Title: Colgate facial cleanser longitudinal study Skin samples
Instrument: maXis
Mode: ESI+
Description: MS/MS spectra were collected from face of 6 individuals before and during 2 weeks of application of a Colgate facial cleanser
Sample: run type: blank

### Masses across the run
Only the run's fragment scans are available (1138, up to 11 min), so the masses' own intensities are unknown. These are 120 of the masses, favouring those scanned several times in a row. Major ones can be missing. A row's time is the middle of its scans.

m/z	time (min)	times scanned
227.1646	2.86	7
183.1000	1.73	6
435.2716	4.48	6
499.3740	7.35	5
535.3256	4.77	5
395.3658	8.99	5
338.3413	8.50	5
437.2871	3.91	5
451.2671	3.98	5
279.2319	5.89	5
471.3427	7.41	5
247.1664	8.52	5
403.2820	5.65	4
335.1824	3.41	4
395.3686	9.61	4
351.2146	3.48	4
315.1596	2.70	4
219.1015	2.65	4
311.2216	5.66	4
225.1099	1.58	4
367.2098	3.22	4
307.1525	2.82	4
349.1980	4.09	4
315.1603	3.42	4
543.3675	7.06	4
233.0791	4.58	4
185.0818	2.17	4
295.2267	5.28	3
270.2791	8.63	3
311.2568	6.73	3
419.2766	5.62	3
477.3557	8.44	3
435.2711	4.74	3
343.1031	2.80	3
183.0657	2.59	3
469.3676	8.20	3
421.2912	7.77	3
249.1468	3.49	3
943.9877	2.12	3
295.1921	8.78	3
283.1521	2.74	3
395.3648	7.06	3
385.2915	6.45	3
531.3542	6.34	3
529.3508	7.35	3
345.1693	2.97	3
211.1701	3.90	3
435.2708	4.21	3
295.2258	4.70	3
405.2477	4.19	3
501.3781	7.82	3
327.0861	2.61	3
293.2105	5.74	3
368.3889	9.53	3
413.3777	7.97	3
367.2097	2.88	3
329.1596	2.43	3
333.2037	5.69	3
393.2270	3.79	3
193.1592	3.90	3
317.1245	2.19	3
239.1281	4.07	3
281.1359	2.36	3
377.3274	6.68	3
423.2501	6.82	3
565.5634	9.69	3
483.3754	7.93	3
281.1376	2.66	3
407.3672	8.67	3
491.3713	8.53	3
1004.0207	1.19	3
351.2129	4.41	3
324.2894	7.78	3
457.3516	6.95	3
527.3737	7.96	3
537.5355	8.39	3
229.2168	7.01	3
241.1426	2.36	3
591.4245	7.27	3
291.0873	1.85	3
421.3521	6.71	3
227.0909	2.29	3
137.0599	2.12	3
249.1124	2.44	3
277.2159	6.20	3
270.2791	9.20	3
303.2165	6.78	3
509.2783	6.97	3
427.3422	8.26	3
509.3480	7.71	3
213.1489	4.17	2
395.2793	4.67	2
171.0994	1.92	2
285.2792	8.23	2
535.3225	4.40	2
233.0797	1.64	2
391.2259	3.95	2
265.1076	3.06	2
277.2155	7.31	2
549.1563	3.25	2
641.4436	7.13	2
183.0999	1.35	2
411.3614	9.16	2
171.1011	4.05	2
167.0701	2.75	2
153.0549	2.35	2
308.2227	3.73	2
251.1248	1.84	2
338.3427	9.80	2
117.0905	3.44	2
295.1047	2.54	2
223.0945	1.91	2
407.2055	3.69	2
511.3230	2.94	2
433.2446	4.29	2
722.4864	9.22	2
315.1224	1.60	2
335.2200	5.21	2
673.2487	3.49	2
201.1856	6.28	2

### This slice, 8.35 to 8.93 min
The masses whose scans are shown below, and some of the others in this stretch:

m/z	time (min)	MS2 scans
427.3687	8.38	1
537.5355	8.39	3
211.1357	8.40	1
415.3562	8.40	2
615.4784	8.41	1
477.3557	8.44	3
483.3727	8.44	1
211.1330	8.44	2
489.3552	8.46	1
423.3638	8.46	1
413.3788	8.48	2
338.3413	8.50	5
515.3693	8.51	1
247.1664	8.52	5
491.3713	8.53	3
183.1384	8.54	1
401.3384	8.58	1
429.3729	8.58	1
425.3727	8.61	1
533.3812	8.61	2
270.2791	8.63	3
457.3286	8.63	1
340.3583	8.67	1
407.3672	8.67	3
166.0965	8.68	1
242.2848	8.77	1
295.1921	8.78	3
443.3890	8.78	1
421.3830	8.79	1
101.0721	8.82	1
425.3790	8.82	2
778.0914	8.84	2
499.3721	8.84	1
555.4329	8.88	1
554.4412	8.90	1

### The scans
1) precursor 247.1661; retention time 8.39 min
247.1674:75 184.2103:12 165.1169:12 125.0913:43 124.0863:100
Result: The ion is C12H19N6+. This scan alone may not settle the call. (p = 0.93).
Annotated peaks: 124.0863: C6H10N3+ loss of C6H9N3; 247.1674: precursor

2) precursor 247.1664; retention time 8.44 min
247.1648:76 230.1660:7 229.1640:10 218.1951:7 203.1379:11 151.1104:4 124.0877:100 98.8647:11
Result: The ion is C12H19N6+. This scan alone may not settle the call. (p = 0.94).
Annotated peaks: 124.0877: C6H10N3+ loss of C6H9N3; 247.1648: precursor

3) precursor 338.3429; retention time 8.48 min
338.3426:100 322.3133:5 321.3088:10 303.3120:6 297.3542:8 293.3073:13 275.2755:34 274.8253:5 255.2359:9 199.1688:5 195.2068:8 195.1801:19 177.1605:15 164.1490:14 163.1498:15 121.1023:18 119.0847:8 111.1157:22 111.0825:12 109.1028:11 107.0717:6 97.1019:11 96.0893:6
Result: The ion is C22H44NO+. This scan alone may not settle the call.

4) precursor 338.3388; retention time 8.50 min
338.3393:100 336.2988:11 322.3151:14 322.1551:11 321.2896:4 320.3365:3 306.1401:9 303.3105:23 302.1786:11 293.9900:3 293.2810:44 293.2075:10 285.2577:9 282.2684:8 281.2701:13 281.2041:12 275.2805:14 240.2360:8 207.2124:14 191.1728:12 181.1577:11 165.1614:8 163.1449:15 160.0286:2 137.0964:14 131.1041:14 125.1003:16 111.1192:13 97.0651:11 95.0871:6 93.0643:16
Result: The ion is C22H44NO+. This scan alone may not settle the call.

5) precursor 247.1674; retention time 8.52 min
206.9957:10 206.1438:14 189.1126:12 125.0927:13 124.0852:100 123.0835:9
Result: Ion formula probably C12H19N6+. This scan alone may not settle the call. Some main peaks are unassigned, so the spectrum may be mixed.

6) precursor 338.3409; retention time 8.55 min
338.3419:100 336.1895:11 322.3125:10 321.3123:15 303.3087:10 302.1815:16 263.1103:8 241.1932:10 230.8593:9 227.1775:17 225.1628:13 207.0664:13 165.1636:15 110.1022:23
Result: Ion formula probably C22H44NO+.

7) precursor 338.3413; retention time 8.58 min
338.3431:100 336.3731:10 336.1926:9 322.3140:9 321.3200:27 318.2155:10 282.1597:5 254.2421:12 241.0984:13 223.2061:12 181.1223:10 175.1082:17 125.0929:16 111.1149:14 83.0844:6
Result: Ion formula probably C22H44NO+.

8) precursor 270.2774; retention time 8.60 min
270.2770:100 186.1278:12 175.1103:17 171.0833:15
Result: Ion formula probably C17H36NO+. This scan alone may not settle the call.

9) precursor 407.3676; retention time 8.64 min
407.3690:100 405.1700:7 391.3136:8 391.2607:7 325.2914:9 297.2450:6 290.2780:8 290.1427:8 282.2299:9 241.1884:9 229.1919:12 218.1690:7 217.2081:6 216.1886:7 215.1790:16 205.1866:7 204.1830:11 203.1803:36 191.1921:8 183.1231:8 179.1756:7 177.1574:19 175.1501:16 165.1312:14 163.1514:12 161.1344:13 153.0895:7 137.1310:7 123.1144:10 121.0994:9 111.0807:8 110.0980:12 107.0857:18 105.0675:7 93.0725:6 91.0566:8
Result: The ion is C30H47+. This scan alone may not settle the call.

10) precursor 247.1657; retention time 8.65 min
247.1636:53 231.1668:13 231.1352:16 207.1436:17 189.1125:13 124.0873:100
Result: Possibly a dimer of the ion at 124.0873. No confident formula. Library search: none.

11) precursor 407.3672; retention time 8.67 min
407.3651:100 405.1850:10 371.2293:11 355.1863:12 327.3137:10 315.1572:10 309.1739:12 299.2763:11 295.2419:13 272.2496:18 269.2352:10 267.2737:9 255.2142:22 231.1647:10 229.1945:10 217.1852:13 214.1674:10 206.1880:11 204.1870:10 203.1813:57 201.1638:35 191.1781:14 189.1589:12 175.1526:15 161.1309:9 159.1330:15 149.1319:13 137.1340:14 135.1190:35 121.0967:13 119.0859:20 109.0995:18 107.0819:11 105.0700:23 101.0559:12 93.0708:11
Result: Ion formula probably C30H47+.

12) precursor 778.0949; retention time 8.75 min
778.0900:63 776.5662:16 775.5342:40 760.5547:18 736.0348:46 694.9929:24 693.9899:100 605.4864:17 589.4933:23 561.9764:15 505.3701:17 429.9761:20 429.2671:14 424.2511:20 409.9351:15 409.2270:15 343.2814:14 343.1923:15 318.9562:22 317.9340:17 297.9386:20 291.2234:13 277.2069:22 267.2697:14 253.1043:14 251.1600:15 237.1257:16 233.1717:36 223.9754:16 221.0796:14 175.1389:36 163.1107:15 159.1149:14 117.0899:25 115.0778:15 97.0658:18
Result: Low-mass fragments fit 97.0658 C6H9O+. No confident formula. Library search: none.

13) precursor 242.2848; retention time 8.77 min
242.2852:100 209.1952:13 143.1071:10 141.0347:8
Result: The ion is C16H36N+. This scan alone may not settle the call.

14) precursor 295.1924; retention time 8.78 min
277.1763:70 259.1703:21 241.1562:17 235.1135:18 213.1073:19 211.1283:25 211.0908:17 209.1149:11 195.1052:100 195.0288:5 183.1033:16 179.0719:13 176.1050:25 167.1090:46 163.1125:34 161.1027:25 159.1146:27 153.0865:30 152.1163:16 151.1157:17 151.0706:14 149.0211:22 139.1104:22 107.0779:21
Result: The ion is C17H27O4+. This scan alone may not settle the call. Some main peaks are unassigned, so the spectrum may be mixed.

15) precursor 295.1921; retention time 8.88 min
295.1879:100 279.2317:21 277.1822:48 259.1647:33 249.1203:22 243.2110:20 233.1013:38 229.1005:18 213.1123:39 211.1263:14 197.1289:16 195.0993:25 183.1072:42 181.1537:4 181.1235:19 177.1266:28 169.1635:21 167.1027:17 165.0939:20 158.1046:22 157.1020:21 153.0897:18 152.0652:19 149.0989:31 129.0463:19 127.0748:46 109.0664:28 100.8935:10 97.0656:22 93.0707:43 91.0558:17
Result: Ion formula probably C17H27O4+. This scan alone may not settle the call. Some main peaks are unassigned, so the spectrum may be mixed.

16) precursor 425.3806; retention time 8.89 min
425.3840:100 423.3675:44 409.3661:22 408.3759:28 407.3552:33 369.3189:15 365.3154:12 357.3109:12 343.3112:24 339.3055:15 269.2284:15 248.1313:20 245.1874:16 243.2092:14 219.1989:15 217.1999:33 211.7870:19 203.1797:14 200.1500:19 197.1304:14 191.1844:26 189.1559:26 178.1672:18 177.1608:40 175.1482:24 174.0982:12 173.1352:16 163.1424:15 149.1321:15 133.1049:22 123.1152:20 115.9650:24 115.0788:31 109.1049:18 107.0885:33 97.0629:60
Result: Neutral losses: C4H8 to 369.3189. Low-mass fragments fit 149.1321 C11H17+. No confident formula. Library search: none.

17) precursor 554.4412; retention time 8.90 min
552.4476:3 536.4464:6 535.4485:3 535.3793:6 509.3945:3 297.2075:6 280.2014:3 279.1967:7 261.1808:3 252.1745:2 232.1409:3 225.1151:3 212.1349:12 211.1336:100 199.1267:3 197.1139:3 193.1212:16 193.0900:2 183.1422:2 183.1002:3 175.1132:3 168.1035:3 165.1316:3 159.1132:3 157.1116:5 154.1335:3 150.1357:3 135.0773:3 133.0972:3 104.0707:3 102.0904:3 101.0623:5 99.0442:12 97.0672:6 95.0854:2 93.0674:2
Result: Ion formula probably C32H60NO6+. (p = 0.79).
Annotated peaks: 99.0442: C5H7O2+; 193.1212: C12H17O2+; 211.1336: C12H19O3+; 279.1967: C17H27O3+; 297.2075: C17H29O4+

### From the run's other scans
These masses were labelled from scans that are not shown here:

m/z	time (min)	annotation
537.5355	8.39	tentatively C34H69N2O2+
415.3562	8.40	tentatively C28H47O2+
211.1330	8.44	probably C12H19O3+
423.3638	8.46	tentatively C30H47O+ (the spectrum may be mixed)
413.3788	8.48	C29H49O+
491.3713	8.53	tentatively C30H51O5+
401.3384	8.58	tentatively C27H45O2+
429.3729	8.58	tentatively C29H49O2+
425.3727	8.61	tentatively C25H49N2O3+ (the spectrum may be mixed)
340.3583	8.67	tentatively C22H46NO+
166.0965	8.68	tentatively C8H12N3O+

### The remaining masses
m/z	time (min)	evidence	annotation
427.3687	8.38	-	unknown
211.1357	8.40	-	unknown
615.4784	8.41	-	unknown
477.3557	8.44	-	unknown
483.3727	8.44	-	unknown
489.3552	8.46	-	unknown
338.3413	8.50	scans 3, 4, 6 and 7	probably C22H44NO+
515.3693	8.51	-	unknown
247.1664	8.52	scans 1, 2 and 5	probably C12H19N6+
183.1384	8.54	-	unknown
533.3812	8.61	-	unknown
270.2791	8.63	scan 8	tentatively C17H36NO+
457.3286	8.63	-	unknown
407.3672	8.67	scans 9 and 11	probably C30H47+
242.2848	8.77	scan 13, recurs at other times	probably C16H36N+ (perhaps background, or a peak's tail)
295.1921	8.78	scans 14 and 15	probably C17H27O4+ (the spectrum may be mixed)
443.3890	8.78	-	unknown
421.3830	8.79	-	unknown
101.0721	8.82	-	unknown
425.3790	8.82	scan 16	unknown
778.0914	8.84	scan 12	unknown
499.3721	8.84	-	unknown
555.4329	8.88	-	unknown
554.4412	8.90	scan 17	tentatively C32H60NO6+